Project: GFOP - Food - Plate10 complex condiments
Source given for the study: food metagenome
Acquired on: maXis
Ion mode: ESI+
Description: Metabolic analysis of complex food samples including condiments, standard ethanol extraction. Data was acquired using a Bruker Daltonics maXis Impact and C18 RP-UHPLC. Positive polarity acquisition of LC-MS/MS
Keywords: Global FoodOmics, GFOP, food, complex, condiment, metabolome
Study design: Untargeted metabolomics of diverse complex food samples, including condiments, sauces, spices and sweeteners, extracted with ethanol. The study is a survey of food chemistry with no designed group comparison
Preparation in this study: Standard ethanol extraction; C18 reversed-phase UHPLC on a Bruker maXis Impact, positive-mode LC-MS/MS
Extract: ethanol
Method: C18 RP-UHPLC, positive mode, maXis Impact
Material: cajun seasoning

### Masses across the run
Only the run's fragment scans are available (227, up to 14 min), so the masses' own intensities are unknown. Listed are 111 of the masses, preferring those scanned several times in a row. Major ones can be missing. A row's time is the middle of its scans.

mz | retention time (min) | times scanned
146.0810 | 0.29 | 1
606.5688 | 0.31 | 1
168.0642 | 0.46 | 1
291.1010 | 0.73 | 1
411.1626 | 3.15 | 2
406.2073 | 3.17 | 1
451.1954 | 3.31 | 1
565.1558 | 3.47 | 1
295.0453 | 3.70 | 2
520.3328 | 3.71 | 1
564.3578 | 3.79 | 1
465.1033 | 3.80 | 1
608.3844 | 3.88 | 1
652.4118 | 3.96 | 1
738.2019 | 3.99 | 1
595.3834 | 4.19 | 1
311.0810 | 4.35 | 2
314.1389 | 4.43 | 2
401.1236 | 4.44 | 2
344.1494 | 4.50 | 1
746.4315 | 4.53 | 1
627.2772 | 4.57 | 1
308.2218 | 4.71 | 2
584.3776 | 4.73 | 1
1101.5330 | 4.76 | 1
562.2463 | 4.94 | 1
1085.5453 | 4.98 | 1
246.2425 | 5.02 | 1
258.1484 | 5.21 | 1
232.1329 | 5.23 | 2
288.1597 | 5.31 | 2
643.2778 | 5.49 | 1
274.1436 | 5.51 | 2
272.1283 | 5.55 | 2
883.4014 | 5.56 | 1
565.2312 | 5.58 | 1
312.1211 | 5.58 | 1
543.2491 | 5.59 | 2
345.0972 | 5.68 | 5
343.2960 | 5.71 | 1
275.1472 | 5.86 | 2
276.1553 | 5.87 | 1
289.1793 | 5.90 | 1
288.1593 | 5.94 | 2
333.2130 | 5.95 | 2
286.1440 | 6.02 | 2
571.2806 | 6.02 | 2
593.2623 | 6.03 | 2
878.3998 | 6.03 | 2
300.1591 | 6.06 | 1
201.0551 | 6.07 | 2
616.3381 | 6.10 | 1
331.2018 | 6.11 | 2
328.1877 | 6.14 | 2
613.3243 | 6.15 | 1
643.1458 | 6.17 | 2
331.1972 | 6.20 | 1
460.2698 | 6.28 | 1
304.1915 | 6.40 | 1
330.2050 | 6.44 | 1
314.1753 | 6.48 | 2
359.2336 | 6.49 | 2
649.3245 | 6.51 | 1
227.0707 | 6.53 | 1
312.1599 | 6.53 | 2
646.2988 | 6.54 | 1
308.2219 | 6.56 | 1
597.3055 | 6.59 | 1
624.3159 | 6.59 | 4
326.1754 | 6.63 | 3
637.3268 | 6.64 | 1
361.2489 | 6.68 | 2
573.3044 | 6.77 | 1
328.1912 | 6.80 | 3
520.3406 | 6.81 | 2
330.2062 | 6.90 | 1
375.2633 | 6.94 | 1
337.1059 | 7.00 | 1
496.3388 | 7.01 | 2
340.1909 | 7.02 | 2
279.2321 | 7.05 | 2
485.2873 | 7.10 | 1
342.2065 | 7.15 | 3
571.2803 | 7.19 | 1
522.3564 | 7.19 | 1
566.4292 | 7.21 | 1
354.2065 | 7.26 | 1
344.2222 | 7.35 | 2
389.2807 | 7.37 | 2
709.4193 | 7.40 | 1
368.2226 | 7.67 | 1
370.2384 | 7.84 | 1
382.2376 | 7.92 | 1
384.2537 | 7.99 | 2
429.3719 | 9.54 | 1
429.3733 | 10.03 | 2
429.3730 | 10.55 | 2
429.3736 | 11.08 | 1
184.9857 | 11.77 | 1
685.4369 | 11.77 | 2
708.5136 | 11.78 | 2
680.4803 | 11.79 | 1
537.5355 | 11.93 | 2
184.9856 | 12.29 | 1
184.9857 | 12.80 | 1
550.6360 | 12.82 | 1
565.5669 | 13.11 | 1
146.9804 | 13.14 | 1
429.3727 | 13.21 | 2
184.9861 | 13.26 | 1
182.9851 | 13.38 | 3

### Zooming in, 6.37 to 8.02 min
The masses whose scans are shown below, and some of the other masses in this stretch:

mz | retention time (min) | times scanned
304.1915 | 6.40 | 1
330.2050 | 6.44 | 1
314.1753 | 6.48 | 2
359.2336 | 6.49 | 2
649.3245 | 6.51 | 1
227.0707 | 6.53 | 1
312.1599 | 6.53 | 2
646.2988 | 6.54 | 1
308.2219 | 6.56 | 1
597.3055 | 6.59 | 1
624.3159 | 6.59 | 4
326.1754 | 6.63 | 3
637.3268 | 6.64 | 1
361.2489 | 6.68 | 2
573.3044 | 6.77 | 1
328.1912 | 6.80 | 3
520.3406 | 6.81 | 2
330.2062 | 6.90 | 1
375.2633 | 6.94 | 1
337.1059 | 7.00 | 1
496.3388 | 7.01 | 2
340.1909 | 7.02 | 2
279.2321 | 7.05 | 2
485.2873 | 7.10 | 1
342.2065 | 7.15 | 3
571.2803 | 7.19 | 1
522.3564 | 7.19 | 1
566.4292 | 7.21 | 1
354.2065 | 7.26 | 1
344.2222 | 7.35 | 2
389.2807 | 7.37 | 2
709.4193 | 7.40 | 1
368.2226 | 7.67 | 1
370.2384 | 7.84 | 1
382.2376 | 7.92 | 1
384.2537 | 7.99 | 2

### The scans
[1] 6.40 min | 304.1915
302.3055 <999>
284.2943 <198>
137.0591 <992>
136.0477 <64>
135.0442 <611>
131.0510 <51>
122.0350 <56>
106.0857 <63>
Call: Tentative composition C18H26NO3+.
Peak assignments:
135.0442 = C8H7O2+
137.0591 = C8H9O2+

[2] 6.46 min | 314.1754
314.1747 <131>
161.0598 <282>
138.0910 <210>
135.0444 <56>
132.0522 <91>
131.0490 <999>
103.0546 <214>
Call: Ion formula C19H24NO3+; adduct and structure open. Likely class: Benzodioxoles.
Peak assignments:
103.0546 = C8H7+
131.0490 = C9H7O+
135.0444 = C8H7O2+
138.0910 = C8H12NO+
161.0598 = C10H9O2+
314.1747 = precursor

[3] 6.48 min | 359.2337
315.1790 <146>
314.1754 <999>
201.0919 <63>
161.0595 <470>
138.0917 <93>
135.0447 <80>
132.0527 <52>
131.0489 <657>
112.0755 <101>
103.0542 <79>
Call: Losses from the precursor: C2H7N to 314.1754. Low-mass fragments fit 138.0917 C8H12NO+, 112.0755 C6H10NO+, 103.0542 C8H7+. Formula candidates: C21H31N2O3+ 0.31. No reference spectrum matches.

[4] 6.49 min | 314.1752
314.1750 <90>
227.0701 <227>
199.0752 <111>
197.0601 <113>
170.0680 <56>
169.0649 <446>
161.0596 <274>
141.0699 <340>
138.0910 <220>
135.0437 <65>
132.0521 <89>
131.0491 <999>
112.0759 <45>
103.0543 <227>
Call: Ion formula C19H24NO3+; adduct and structure open. Likely class: Benzodioxoles.
Peak assignments:
103.0543 = C8H7+
112.0759 = C6H10NO+
131.0491 = C9H7O+
135.0437 = C8H7O2+
138.0910 = C8H12NO+
141.0699 = C11H9+
161.0596 = C10H9O2+
169.0649 = C12H9O+
197.0601 = C13H9O2+
199.0752 = C13H11O2+
227.0701 = C14H11O3+
314.1750 = precursor

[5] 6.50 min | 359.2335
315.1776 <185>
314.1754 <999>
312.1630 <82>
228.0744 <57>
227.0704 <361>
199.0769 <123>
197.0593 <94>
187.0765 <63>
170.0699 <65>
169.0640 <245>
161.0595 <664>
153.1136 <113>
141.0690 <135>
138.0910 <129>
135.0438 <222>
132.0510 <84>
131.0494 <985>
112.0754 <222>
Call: Losses from the precursor: C2H7N to 314.1754. Low-mass fragments fit 153.1136 C7H13N4+, 112.0754 C6H10NO+. Formula candidates: C21H31N2O3+ 0.19. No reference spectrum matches.

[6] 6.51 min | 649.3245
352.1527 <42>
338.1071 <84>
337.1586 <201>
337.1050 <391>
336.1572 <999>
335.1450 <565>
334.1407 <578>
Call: Tentative composition C38H46N2NaO6+.
Peak assignments:
334.1407 = C19H21NNaO3+
336.1572 = C19H23NNaO3+
337.1050 = C18H18NaO5+
352.1527 = C19H23NNaO4+

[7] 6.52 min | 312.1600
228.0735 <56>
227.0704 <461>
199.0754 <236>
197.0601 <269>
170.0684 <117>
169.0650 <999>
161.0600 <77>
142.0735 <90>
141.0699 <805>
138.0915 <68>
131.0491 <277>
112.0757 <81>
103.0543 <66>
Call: Ion formula C19H22NO3+; adduct and structure open.
Peak assignments:
103.0543 = C8H7+
112.0757 = C6H10NO+
131.0491 = C9H7O+
138.0915 = C8H12NO+
141.0699 = C11H9+
161.0600 = C10H9O2+
169.0650 = C12H9O+
197.0601 = C13H9O2+
199.0754 = C13H11O2+
227.0704 = C14H11O3+

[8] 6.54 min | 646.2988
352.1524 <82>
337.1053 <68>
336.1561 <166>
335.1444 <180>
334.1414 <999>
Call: Formula candidates: C35H45NNaO9+ 0.46. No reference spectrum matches.

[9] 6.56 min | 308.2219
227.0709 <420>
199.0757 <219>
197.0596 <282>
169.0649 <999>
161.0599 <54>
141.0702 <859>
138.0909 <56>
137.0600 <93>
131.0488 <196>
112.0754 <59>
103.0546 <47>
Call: Low-mass fragments fit 137.0600 C8H9O2+, 112.0754 C6H10NO+. No formula scored well. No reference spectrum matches.

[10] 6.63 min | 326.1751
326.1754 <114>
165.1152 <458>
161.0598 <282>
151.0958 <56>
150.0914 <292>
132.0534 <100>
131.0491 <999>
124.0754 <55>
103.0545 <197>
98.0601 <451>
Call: Ion formula C20H24NO3+; adduct and structure open. Likely class: Benzodioxoles.
Peak assignments:
98.0601 = C5H8NO+
103.0545 = C8H7+
124.0754 = C7H10NO+
131.0491 = C9H7O+
150.0914 = C9H12NO+
161.0598 = C10H9O2+
165.1152 = C10H15NO+•
326.1754 = precursor

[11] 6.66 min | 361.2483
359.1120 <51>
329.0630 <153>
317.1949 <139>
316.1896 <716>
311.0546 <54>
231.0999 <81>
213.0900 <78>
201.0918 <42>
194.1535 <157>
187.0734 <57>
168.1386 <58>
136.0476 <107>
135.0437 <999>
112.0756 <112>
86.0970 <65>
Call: Likely formula C21H32N2O3 ([M+H]+, ion C21H33N2O3+).
Peak assignments:
86.0970 = C5H12N+
112.0756 = C6H10NO+
135.0437 = C8H7O2+
168.1386 = C10H18NO+
194.1535 = C12H20NO+
201.0918 = C13H13O2+
316.1896 = C19H26NO3+

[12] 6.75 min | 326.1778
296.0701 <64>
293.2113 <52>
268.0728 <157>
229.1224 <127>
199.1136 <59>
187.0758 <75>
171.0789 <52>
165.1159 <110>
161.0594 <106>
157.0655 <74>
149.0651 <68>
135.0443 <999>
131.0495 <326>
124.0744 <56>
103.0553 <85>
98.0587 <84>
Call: Formula candidates: C17H28NO3S+ 0.18. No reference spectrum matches.

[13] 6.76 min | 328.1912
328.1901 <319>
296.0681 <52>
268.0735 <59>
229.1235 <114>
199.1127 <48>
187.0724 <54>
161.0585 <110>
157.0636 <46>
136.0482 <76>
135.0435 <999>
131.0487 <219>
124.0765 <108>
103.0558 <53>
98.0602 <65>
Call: Ion formula C20H26NO3+; adduct and structure open.
Peak assignments:
98.0602 = C5H8NO+
124.0765 = C7H10NO+
131.0487 = C9H7O+
135.0435 = C8H7O2+
199.1127 = C14H15O+
328.1901 = precursor

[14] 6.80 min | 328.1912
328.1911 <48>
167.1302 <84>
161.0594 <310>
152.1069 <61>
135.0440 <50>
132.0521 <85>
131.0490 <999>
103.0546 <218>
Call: Ion formula C20H26NO3+; adduct and structure open.
Peak assignments:
103.0546 = C8H7+
131.0490 = C9H7O+
135.0440 = C8H7O2+
152.1069 = C9H14NO+
161.0594 = C10H9O2+
328.1911 = precursor

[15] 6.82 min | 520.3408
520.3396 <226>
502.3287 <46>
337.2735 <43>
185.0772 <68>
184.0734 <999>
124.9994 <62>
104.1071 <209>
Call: [M+H]+ of LPC 18:2, C26H50NO7P (rule-based lipid annotation).
Peak assignments:
104.1071 = C5H14NO+
124.9994 = C2H6O4P+
184.0734 = C5H15NO4P+
337.2735 = C21H37O3+
502.3287 = C26H49NO6P+
520.3396 = precursor

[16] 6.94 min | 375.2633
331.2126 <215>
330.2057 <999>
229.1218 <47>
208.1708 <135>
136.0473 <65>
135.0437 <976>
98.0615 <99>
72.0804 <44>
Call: Likely formula C22H34N2O3 ([M+H]+, ion C22H35N2O3+). Likely class: Benzodioxoles.
Peak assignments:
72.0804 = C4H10N+
135.0437 = C8H7O2+
229.1218 = C15H17O2+
330.2057 = C20H28NO3+

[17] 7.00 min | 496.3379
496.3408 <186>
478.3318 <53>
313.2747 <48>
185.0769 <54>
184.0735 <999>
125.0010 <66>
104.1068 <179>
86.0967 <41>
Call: Lipid: LPC 16:0 (C24H50NO7P, [M+H]+). Branching and the place of the chain on the backbone are not determined.
Peak assignments:
86.0967 = C5H12N+
104.1068 = C5H14NO+
184.0735 = C5H15NO4P+
313.2747 = C19H37O3+
496.3408 = precursor

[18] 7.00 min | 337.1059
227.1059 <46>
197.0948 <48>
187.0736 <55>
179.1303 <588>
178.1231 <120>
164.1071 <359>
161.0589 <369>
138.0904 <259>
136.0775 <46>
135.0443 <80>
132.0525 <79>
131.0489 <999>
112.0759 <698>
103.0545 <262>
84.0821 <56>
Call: Low-mass fragments fit 164.1071 C10H14NO+, 112.0759 C6H10NO+, 103.0545 C8H7+. No formula scored well. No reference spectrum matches.

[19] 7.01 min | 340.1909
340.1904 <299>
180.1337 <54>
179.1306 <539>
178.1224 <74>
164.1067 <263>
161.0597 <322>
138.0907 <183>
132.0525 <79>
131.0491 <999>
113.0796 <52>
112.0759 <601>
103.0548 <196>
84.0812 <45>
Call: Ion formula C21H26NO3+; adduct and structure open.
Peak assignments:
84.0812 = C5H10N+
103.0548 = C8H7+
112.0759 = C6H10NO+
131.0491 = C9H7O+
138.0907 = C8H12NO+
161.0597 = C10H9O2+
164.1067 = C10H14NO+
178.1224 = C11H16NO+
179.1306 = C11H17NO+•
340.1904 = precursor

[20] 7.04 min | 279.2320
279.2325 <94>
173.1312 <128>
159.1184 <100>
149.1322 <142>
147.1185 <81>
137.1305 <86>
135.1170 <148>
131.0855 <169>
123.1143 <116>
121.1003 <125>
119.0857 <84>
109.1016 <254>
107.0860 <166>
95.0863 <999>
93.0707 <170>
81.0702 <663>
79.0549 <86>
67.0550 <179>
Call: Likely the lipid FA 18:3 (C18H30O2, [M+H]+).
Peak assignments:
67.0550 = C5H7+
79.0549 = C6H7+
81.0702 = C6H9+
93.0707 = C7H9+
95.0863 = C7H11+
107.0860 = C8H11+
109.1016 = C8H13+
119.0857 = C9H11+
121.1003 = C9H13+
131.0855 = C10H11+
135.1170 = C10H15+
149.1322 = C11H17+
279.2325 = precursor

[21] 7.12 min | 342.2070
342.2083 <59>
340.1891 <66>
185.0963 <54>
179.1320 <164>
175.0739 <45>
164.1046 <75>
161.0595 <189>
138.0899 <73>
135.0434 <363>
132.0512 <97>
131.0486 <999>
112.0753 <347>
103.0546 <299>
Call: Ion formula C21H28NO3+; adduct and structure open.
Peak assignments:
103.0546 = C8H7+
112.0753 = C6H10NO+
131.0486 = C9H7O+
135.0434 = C8H7O2+
161.0595 = C10H9O2+
185.0963 = C13H13O+
342.2083 = precursor

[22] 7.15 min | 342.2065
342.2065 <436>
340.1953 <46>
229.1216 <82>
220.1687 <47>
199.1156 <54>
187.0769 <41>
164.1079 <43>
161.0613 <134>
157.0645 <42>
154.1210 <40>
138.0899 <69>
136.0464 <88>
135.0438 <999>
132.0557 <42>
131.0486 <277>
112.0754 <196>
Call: Ion formula C21H28NO3+; adduct and structure open. A better scan would help confirm this.
Peak assignments:
112.0754 = C6H10NO+
131.0486 = C9H7O+
135.0438 = C8H7O2+
157.0645 = C11H9O+
164.1079 = C10H14NO+
229.1216 = C15H17O2+
342.2065 = precursor

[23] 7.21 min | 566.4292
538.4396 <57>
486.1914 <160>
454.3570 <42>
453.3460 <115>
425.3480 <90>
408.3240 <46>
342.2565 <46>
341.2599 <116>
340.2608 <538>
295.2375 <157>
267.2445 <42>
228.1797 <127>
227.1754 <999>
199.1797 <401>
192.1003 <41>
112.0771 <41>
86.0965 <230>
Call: Likely formula C30H55N5O5 ([M+H]+, ion C30H56N5O5+).
Ranked candidates for C30H55N5O5 [M+H]+:
0.19 CC(C)CC1NC(=O)C(CC(C)C)NC(=O)C(CC(C)C)NC(=O)C(CC(C)C)NC(=O)C(CC(C)C)NC1=O
0.13 Viscumamide, CCC(C)C1NC(=O)C(CC(C)C)NC(=O)C(C(C)CC)NC(=O)C(CC(C)C)NC(=O)C(CC(C)C)NC1=O
0.07 Clavatustide C, CCC(C)C1NC(=O)C(CC(C)C)NC(=O)C(CC(C)C)NC(=O)C(CC(C)C)NC(=O)C(C(C)CC)NC1=O
0.07 Cyclo-(L-Ile-Leu-Leu-Leu-Leu), CCC(C)C1NC(=O)C(CC(C)C)NC(=O)C(CC(C)C)NC(=O)C(CC(C)C)NC(=O)C(CC(C)C)NC1=O
0.54 none of these
Peak assignments:
86.0965 = C5H12N+
199.1797 = C11H23N2O+
227.1754 = C12H23N2O2+
295.2375 = C17H31N2O2+
425.3480 = C23H45N4O3+

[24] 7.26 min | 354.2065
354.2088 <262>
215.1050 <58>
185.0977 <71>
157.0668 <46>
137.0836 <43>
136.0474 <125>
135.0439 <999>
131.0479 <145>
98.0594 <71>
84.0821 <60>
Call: Formula candidates: C22H28NO3+ 0.66. If right, neutral C22H27NO3, [M+H]+. If C22H28NO3+: assigned ions: 135.0439 C8H7O2+, 98.0594 C5H8NO+. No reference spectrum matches.

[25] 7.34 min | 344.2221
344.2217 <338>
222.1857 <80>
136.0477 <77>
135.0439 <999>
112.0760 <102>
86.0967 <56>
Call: Piperolein B, C21H29NO3, [M+H]+, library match (level 2). SMILES O=C(CCCCCCC=Cc1ccc2c(c1)OCO2)N1CCCCC1.
Peak assignments:
86.0967 = C5H12N+ from *N1CCCCC1
112.0760 = C6H10NO+ from *C(=O)N1CCCCC1
135.0439 = C8H7O2+
222.1857 = C14H24NO+ from *C=CCCCCCCC(=O)N1CCCCC1
344.2217 = precursor

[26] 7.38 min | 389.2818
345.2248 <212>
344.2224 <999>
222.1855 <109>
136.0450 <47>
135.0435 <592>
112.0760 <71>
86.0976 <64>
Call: Likely formula C23H33NO3 ([M+NH4]+, ion C23H37N2O3+). Likely class: Benzodioxoles.
Ranked candidates for C23H33NO3 [M+NH4]+:
0.21 11-(1,3-benzodioxol-5-yl)-1-piperidin-1-ylundec-10-en-1-one, O=C(CCCCCCCCC=Cc1ccc2c(c1)OCO2)N1CCCCC1 (in silico)
0.79 none of these
Peak assignments:
112.0760 = C6H10NO+
135.0435 = C8H7O2+
222.1855 = C14H24NO+
344.2224 = C21H30NO3+

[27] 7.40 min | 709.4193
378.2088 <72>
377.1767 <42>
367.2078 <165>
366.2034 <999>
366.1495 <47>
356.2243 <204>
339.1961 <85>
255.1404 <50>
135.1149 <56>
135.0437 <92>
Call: Elutes with scan 25, and the two masses fit one molecule, C21H29NO3, as [M+H]+ there and [2M+Na]+ here. Likely Piperolein B, O=C(CCCCCCC=Cc1ccc2c(c1)OCO2)N1CCCCC1 (C21H29NO3, [2M+Na]+). Another ion of the same compound would help confirm this.
Peak assignments:
135.0437 = C8H7O2+
339.1961 = C22H27O3+
356.2243 = C25H28N2+•
366.1495 = C25H20NO2+
366.2034 = C21H29NNaO3+

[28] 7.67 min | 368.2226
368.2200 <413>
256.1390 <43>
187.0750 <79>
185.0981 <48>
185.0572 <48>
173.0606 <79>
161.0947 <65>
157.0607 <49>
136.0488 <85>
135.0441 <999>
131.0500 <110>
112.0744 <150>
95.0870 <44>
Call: Ion formula C23H30NO3+; adduct and structure open. Likely class: Benzodioxoles. A better scan would help confirm this.
Peak assignments:
131.0500 = C9H7O+
135.0441 = C8H7O2+
173.0606 = C11H9O2+
187.0750 = C12H11O2+
368.2200 = precursor

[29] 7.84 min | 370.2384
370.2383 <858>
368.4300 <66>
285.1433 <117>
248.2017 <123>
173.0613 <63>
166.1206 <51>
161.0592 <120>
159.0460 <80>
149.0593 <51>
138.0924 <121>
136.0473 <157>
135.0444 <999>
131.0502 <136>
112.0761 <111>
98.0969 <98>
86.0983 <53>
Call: Likely formula C23H31NO3 ([M+H]+, ion C23H32NO3+). A better scan would help confirm this.
Peak assignments:
98.0969 = C6H12N+
112.0761 = C6H10NO+
131.0502 = C9H7O+
135.0444 = C8H7O2+
138.0924 = C8H12NO+
149.0593 = C9H9O2+
161.0592 = C10H9O2+
248.2017 = C16H26NO+
370.2383 = precursor

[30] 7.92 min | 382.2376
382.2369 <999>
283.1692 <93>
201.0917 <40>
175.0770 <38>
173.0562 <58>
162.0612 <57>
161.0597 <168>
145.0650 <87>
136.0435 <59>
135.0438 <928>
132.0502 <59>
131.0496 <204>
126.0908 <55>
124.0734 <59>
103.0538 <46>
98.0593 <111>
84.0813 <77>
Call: Tentatively O=C(C=CC=CCCCCCCC=Cc1ccc2c(c1)OCO2)N1CCCC1 or a related isomer (C24H31NO3, [M+H]+).
Peak assignments:
84.0813 = C5H10N+
98.0593 = C5H8NO+
103.0538 = C8H7+
126.0908 = C7H12NO+
131.0496 = C9H7O+
135.0438 = C8H7O2+
145.0650 = C10H9O+
161.0597 = C10H9O2+
201.0917 = C13H13O2+
283.1692 = C19H23O2+
382.2369 = precursor

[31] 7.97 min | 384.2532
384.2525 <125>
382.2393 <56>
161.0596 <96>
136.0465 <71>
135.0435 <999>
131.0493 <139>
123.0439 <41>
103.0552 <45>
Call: Tentative: guineensine (C24H33NO3, [M+H]+), CC(C)CNC(=O)C=CC=CCCCCCCC=Cc1ccc2c(c1)OCO2, or a close isomer. Chain isomers are possible.
Peak assignments:
103.0552 = C8H7+
123.0439 = C7H7O2+
131.0493 = C9H7O+
135.0435 = C8H7O2+
161.0596 = C10H9O2+
384.2525 = precursor

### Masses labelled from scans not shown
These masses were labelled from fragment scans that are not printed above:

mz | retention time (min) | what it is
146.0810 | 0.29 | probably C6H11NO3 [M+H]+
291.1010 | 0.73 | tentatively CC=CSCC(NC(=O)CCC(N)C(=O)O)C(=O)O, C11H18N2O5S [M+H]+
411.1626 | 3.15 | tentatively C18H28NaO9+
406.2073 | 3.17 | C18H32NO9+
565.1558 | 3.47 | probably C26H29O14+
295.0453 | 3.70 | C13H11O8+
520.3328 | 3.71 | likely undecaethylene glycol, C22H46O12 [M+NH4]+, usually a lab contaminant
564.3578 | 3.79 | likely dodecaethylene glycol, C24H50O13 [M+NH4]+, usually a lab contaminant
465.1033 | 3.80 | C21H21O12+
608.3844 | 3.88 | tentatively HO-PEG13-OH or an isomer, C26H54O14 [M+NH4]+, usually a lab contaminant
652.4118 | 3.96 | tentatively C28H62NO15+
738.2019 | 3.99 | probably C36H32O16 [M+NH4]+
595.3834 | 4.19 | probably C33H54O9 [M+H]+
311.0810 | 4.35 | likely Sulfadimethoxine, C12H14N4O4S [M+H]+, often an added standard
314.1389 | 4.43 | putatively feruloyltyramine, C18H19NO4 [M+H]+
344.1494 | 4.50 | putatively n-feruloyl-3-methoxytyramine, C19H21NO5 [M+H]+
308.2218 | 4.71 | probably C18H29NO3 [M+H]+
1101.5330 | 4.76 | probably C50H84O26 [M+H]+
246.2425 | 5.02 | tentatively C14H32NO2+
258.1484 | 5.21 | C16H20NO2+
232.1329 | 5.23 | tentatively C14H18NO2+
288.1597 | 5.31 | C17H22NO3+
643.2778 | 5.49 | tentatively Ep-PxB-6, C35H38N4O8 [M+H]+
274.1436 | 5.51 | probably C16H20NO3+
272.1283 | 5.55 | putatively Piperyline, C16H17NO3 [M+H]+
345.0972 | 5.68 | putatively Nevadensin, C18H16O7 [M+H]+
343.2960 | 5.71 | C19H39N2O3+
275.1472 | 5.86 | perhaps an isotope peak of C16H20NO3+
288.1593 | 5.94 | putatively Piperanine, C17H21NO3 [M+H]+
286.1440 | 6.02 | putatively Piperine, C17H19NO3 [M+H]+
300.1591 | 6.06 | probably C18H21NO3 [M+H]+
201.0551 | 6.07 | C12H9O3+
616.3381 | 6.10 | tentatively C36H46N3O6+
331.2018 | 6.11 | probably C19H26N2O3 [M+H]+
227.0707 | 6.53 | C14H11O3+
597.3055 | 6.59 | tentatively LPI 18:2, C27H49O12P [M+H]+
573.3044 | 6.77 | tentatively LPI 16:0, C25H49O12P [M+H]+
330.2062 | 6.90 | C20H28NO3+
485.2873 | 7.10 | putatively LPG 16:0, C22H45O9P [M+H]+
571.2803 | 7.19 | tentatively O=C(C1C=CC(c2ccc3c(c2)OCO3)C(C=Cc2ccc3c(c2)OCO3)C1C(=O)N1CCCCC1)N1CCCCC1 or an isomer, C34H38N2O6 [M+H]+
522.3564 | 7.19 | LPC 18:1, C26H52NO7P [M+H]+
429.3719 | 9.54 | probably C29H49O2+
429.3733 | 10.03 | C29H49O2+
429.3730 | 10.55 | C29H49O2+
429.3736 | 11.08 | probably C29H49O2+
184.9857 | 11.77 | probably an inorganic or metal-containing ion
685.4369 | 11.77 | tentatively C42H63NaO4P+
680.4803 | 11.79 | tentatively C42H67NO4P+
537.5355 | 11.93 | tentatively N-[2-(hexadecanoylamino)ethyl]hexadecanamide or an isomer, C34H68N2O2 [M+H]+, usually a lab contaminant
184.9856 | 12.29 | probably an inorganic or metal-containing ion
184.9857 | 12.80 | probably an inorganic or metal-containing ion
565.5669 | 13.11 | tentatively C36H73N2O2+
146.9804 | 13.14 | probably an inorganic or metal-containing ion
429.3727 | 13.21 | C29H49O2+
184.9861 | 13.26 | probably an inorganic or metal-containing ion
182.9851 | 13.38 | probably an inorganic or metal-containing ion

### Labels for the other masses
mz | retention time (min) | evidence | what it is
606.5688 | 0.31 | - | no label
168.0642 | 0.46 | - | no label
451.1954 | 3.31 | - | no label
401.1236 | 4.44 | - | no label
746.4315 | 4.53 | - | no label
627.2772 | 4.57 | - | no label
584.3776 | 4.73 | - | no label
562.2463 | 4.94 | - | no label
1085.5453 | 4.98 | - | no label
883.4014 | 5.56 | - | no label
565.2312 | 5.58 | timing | probably [2M+Na]+ of the molecule that gives 272.1283 (putatively Piperyline)
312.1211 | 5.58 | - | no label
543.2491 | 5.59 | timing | probably [2M+H]+ of the molecule that gives 272.1283 (putatively Piperyline)
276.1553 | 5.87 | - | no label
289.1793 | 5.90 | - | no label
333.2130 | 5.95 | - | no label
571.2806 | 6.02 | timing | probably [2M+H]+ of the molecule that gives 286.1440 (putatively Piperine)
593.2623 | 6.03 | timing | probably [2M+Na]+ of the molecule that gives 286.1440 (putatively Piperine)
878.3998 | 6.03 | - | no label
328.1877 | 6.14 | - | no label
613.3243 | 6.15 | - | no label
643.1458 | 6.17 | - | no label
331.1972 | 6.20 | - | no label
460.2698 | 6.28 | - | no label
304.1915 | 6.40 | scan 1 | tentatively C18H26NO3+
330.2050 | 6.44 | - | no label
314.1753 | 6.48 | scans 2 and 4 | C19H24NO3+
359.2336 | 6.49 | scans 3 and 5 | no label
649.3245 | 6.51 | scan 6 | tentatively C38H46N2NaO6+
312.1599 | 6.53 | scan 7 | C19H22NO3+
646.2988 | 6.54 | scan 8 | no label
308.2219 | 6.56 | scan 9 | no label
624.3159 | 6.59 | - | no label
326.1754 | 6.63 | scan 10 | C20H24NO3+
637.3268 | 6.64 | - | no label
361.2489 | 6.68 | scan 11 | probably C21H32N2O3 [M+H]+
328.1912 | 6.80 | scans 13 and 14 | C20H26NO3+
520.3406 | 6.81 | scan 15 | LPC 18:2, C26H50NO7P [M+H]+
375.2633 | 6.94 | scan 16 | probably C22H34N2O3 [M+H]+
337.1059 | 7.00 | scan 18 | no label
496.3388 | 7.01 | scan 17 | LPC 16:0, C24H50NO7P [M+H]+
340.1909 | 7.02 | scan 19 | C21H26NO3+
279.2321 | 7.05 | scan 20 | likely FA 18:3, C18H30O2 [M+H]+
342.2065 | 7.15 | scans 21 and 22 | C21H28NO3+
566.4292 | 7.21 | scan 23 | probably C30H55N5O5 [M+H]+
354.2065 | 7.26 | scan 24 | no label
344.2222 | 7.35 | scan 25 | putatively Piperolein B, C21H29NO3 [M+H]+
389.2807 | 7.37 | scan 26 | probably C23H33NO3 [M+NH4]+
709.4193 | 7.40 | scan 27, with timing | probably [2M+Na]+ of the molecule that gives 344.2222 (putatively Piperolein B)
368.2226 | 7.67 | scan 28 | probably C23H30NO3+
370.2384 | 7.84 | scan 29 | probably C23H31NO3 [M+H]+
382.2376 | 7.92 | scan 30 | tentatively O=C(C=CC=CCCCCCCC=Cc1ccc2c(c1)OCO2)N1CCCC1 or an isomer, C24H31NO3 [M+H]+
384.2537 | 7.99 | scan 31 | tentatively guineensine or an isomer, C24H33NO3 [M+H]+
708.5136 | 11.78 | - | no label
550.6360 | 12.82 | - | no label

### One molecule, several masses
- At 5.55 min, 3 masses probably come from one molecule, putatively Piperyline (C16H17NO3): 272.1283 [M+H]+, 543.2491 [2M+H]+ and 565.2312 [2M+Na]+.
- At 6.02 min, 3 masses probably come from one molecule, putatively Piperine (C17H19NO3): 286.1440 [M+H]+, 571.2806 [2M+H]+ and 593.2623 [2M+Na]+.
- At 7.35 min, 2 masses probably come from one molecule, putatively Piperolein B (C21H29NO3): 344.2222 [M+H]+ and 709.4193 [2M+Na]+.